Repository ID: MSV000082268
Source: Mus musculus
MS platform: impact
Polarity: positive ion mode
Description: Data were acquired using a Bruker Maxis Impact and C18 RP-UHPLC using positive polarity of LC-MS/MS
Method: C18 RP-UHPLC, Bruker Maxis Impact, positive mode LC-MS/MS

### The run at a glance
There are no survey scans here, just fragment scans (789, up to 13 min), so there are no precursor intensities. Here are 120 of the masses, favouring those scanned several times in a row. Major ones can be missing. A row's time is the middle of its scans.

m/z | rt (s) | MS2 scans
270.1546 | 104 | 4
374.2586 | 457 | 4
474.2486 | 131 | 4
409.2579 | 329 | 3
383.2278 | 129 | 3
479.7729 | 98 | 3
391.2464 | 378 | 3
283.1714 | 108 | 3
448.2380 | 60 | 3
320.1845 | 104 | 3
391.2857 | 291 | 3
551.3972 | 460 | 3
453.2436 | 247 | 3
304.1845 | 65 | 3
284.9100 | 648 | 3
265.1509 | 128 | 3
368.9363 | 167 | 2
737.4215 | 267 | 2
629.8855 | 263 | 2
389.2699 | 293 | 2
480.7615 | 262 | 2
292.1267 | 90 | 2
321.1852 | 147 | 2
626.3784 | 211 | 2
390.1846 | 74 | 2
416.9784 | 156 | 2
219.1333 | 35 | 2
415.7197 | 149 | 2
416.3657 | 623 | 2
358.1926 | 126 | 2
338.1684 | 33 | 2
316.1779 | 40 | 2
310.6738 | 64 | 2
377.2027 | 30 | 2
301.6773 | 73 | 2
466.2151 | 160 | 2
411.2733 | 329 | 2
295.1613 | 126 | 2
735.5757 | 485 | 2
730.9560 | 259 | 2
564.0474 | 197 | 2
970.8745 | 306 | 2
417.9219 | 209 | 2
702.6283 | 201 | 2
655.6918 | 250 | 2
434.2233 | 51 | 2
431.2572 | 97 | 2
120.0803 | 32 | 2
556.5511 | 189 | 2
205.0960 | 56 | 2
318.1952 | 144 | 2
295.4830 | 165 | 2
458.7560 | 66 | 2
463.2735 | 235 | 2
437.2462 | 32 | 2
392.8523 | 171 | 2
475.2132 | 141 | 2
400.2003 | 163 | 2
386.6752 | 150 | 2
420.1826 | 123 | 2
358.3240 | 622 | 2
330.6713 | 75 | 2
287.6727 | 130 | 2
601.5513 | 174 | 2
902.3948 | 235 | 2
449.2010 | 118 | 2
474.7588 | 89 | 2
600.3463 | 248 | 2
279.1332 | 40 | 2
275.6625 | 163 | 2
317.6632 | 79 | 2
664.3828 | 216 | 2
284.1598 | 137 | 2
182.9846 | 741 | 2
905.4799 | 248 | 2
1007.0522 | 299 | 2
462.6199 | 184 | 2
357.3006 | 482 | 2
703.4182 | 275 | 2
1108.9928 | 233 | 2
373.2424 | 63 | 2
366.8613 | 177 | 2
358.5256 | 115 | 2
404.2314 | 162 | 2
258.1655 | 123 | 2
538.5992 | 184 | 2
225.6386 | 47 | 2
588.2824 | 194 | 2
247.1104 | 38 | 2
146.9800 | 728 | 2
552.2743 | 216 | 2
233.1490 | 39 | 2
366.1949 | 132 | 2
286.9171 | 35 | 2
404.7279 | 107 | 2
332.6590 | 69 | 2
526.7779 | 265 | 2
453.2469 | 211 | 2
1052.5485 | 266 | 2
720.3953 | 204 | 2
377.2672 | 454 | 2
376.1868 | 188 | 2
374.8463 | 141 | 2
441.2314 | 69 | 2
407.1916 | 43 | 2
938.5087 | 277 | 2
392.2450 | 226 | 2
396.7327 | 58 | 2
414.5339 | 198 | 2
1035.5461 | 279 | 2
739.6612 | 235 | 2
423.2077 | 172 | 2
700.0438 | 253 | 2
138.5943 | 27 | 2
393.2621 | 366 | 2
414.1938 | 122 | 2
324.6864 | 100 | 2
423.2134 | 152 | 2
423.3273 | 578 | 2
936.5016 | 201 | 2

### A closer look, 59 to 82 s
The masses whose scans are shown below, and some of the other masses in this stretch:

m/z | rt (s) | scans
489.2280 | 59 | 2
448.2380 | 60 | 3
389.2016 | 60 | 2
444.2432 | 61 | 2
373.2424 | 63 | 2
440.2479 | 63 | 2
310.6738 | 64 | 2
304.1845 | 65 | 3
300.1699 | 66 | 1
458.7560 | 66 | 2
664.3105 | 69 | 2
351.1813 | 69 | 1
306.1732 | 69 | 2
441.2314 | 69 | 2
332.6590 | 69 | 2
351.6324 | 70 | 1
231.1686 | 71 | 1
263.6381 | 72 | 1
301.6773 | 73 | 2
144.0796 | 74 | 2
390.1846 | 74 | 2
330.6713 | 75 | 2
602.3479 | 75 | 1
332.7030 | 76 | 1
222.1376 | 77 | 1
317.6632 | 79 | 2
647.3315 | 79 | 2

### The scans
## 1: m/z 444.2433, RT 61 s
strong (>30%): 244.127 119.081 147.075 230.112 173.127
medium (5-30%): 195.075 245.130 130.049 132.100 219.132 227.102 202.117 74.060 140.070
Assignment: Best ion formula, uncertain: C19H34N5O7+.
Annotated peaks:
- 227.102 C10H15N2O4+
- 140.070 C7H10NO2+
- 130.049 C5H8NO3+
- 119.081 C4H11N2O2+
- 74.060 C3H8NO+

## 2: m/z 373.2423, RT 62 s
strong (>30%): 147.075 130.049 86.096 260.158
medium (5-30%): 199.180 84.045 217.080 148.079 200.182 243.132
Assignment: Likely formula C17H32N4O5 ([M+H]+, ion C17H33N4O5+).
Annotated peaks:
- 199.180 C11H23N2O+
- 147.075 C5H11N2O3+
- 86.096 C5H12N+
- 84.045 C4H6NO+
Candidates for C17H32N4O5 [M+H]+, with the chance of each:
- 0.12 Leu-Leu-Gln, CC(C)CC(N)C(=O)NC(CC(C)C)C(=O)NC(CCC(N)=O)C(=O)O
- 0.09 Ile-Ile-Gln, CCC(C)C(N)C(=O)NC(C(=O)NC(CCC(N)=O)C(=O)O)C(C)CC
- 0.08 Leu-Ile-Gln, CCC(C)C(NC(=O)C(N)CC(C)C)C(=O)NC(CCC(N)=O)C(=O)O
- 0.07 Ile-Leu-Gln, CCC(C)C(N)C(=O)NC(CC(C)C)C(=O)NC(CCC(N)=O)C(=O)O
- 0.64 other

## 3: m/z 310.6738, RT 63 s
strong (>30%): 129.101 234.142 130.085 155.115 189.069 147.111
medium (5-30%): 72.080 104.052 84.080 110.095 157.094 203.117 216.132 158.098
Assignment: Fragments with one fitting formula: 84.080 C5H10N+, 72.080 C4H10N+. Possible markers: 84.080 (lysine or pipecolate immonium).

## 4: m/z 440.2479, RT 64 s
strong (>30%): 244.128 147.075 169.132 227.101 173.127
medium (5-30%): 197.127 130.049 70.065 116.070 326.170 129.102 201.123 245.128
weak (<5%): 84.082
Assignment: Likely formula C20H33N5O6 ([M+H]+, ion C20H34N5O6+).
Annotated peaks:
- 326.170 C15H24N3O5+
- 227.101 C8H13N5O3+•
- 201.123 C9H17N2O3+
- 197.127 C8H15N5O+•
- 130.049 C5H8NO3+
- 116.070 C5H10NO2+
- 84.082 C5H10N+
- 70.065 C4H8N+
Candidates for C20H33N5O6 [M+H]+, with the chance of each:
- 0.22 CC(C)C(NC(=O)C1CCCN1)C(=O)N1CCCC1C(=O)NC(CCC(N)=O)C(=O)O (in silico)
- 0.78 other

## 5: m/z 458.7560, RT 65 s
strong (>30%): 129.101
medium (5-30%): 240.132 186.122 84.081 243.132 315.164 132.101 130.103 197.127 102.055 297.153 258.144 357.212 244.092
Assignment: Fragments with one fitting formula: 102.055 C4H8NO2+, 84.081 C5H10N+. Possible markers: 84.081 (lysine or pipecolate immonium).

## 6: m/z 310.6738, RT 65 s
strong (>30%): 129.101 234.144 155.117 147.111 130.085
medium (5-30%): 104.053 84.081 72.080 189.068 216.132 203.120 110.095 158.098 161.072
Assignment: Fragments with one fitting formula: 84.081 C5H10N+, 72.080 C4H10N+. Possible markers: 84.081 (lysine or pipecolate immonium).

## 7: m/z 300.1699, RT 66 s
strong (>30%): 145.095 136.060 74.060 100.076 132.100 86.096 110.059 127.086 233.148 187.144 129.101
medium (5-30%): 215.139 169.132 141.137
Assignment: Fragments with one fitting formula: 86.096 C5H12N+, 74.060 C3H8NO+. Possible markers: 86.096 (leucine or isoleucine immonium).

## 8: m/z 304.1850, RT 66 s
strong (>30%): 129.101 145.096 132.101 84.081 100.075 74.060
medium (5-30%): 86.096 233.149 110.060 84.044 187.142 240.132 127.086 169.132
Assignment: Likely formula C13H25N3O5 ([M+H]+, ion C13H26N3O5+).

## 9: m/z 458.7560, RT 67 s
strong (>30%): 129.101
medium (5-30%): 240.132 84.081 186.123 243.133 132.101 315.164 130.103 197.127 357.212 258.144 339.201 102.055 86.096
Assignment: Fragments with one fitting formula: 102.055 C4H8NO2+, 86.096 C5H12N+, 84.081 C5H10N+. Possible markers: 84.081 (lysine or pipecolate immonium).

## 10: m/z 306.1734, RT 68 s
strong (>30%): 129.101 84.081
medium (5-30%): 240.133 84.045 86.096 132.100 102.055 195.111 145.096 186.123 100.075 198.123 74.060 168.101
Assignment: Fragments with one fitting formula: 102.055 C4H8NO2+, 86.096 C5H12N+, 84.081 C5H10N+, 84.045 C4H6NO+, 74.060 C3H8NO+. Possible markers: 84.081 (lysine or pipecolate immonium).

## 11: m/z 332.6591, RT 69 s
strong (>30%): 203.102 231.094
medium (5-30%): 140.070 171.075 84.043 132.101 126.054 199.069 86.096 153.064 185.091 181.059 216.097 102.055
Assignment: Fragments with one fitting formula: 102.055 C4H8NO2+, 86.096 C5H12N+, 84.043 C4H6NO+. Possible markers: 86.096 (leucine or isoleucine immonium), 84.043 (glutamate or glutamine fragment).

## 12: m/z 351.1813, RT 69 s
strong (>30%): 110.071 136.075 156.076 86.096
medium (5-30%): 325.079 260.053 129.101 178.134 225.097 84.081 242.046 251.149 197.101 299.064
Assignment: Fragments with one fitting formula: 110.071 C5H8N3+, 86.096 C5H12N+, 84.081 C5H10N+. Possible markers: 110.071 (histidine immonium), 86.096 (leucine or isoleucine immonium).

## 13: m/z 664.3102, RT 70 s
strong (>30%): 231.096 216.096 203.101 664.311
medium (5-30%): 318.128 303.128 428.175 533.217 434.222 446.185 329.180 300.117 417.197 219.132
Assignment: Unknown.

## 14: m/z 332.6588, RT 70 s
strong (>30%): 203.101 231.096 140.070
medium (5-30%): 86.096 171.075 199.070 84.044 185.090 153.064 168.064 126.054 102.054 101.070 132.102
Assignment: Fragments with one fitting formula: 102.054 C4H8NO2+, 101.070 C4H9N2O+, 86.096 C5H12N+, 84.044 C4H6NO+. Possible markers: 86.096 (leucine or isoleucine immonium), 84.044 (glutamate or glutamine fragment).

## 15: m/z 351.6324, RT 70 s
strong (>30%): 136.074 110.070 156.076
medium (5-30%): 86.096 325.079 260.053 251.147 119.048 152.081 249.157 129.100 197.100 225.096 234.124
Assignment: Fragments with one fitting formula: 110.070 C5H8N3+, 86.096 C5H12N+. Possible markers: 110.070 (histidine immonium), 86.096 (leucine or isoleucine immonium).

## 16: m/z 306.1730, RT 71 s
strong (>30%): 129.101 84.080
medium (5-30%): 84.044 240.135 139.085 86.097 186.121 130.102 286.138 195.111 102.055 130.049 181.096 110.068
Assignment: Fragments with one fitting formula: 130.049 C5H8NO3+, 102.055 C4H8NO2+, 86.097 C5H12N+, 84.080 C5H10N+, 84.044 C4H6NO+. Possible markers: 84.080 (lysine or pipecolate immonium), 84.044 (glutamate or glutamine fragment).

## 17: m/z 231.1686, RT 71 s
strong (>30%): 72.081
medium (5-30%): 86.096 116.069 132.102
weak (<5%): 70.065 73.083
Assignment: Likely formula C11H22N2O3 ([M+H]+, ion C11H23N2O3+). Class: Carboxylic acids and derivatives.
Annotated peaks:
- 132.102 C6H14NO2+
- 86.096 C5H12N+
- 72.081 C4H10N+
- 70.065 C4H8N+

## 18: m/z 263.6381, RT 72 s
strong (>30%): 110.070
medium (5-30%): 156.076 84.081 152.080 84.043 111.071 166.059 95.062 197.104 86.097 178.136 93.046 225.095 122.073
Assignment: Unknown.

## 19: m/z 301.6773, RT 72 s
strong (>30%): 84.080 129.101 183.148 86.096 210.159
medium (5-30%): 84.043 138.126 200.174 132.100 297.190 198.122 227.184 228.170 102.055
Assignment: Fragments with one fitting formula: 86.096 C5H12N+, 84.080 C5H10N+. Possible markers: 86.096 (leucine or isoleucine immonium), 84.080 (lysine or pipecolate immonium).

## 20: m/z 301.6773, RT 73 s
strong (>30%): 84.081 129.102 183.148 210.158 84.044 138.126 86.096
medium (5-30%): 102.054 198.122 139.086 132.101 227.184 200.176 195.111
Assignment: Fragments with one fitting formula: 86.096 C5H12N+, 84.081 C5H10N+, 84.044 C4H6NO+. Possible markers: 86.096 (leucine or isoleucine immonium), 84.081 (lysine or pipecolate immonium), 84.044 (glutamate or glutamine fragment).

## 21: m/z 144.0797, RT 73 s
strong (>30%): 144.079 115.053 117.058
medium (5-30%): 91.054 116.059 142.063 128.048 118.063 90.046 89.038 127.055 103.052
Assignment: Fragments with one fitting formula: 91.054 C7H7+, 89.038 C7H5+. Possible markers: 91.054 (benzyl or tropylium).

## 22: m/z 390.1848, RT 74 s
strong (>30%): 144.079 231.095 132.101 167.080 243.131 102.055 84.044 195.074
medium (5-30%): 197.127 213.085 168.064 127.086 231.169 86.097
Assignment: Composition C16H28N3O8+; not identified further.

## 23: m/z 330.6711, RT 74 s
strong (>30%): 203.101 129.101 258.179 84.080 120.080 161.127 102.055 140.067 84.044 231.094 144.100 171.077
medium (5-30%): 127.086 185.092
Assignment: Fragments with one fitting formula: 102.055 C4H8NO2+, 84.080 C5H10N+, 84.044 C4H6NO+. Possible markers: 84.080 (lysine or pipecolate immonium), 84.044 (glutamate or glutamine fragment).

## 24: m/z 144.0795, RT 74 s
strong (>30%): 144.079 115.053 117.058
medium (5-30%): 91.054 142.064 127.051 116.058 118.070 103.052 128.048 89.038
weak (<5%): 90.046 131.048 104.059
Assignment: Fragments with one fitting formula: 91.054 C7H7+, 89.038 C7H5+. Possible markers: 91.054 (benzyl or tropylium).

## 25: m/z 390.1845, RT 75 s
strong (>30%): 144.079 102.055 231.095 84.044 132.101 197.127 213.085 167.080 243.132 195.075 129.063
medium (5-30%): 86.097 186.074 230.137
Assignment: Fragments with one fitting formula: 102.055 C4H8NO2+, 86.097 C5H12N+, 84.044 C4H6NO+. Possible markers: 86.097 (leucine or isoleucine immonium), 84.044 (glutamate or glutamine fragment).

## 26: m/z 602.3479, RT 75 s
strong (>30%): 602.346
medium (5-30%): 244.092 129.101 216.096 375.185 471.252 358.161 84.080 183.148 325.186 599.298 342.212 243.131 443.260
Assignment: Fragments with one fitting formula: 84.080 C5H10N+. Possible markers: 84.080 (lysine or pipecolate immonium).

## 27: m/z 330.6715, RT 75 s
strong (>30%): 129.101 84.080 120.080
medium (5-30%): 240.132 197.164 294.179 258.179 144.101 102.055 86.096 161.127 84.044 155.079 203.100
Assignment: Fragments with one fitting formula: 102.055 C4H8NO2+, 86.096 C5H12N+, 84.080 C5H10N+, 84.044 C4H6NO+. Possible markers: 84.080 (lysine or pipecolate immonium).

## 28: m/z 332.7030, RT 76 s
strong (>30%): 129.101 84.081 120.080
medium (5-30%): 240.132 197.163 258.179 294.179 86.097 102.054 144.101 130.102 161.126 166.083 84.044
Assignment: Fragments with one fitting formula: 102.054 C4H8NO2+, 86.097 C5H12N+, 84.081 C5H10N+, 84.044 C4H6NO+. Possible markers: 84.081 (lysine or pipecolate immonium).

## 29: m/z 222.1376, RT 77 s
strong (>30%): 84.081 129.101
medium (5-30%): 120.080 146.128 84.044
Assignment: Fragments with one fitting formula: 84.081 C5H10N+. Possible markers: 84.081 (lysine or pipecolate immonium).

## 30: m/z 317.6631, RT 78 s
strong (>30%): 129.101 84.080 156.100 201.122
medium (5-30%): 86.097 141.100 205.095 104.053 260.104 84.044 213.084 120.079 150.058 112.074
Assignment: Fragments with one fitting formula: 86.097 C5H12N+, 84.080 C5H10N+, 84.044 C4H6NO+. Possible markers: 86.097 (leucine or isoleucine immonium), 84.080 (lysine or pipecolate immonium).

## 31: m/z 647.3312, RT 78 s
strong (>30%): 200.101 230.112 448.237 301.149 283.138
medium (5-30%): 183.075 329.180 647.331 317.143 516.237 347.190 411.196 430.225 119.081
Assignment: Fragments with one fitting formula: 119.081 C4H11N2O2+.

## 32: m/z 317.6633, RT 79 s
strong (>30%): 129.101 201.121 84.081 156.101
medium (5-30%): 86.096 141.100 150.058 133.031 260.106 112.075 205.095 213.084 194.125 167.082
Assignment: Fragments with one fitting formula: 86.096 C5H12N+, 84.081 C5H10N+. Possible markers: 86.096 (leucine or isoleucine immonium), 84.081 (lysine or pipecolate immonium).

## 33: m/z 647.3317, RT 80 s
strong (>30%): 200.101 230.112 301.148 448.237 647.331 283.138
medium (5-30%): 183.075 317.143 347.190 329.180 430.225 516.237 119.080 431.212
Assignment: No annotation.

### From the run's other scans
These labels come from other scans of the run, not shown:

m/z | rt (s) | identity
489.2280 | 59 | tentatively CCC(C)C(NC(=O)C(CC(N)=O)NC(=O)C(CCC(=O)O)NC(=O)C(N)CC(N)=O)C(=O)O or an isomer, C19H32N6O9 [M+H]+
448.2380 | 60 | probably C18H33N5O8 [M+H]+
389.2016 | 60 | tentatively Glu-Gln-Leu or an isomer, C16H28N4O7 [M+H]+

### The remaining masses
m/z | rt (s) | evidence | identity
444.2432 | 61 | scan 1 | tentatively C19H34N5O7+
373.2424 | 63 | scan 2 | probably C17H32N4O5 [M+H]+
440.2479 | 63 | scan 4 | probably C20H33N5O6 [M+H]+
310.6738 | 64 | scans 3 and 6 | unknown
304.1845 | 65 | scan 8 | probably C13H25N3O5 [M+H]+
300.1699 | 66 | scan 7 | unknown
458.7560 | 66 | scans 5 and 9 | unknown
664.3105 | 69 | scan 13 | unknown
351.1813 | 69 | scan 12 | unknown
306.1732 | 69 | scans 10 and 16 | unknown
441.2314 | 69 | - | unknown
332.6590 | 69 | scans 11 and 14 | unknown
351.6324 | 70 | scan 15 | unknown
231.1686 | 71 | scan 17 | probably C11H22N2O3 [M+H]+
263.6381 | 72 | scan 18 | unknown
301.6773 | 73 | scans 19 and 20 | unknown
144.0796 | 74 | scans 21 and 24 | unknown
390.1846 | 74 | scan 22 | probably C16H28N3O8+
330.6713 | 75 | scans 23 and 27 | unknown
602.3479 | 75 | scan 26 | unknown
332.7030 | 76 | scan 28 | unknown
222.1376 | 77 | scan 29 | unknown
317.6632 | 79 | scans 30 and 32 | unknown
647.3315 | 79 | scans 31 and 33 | unknown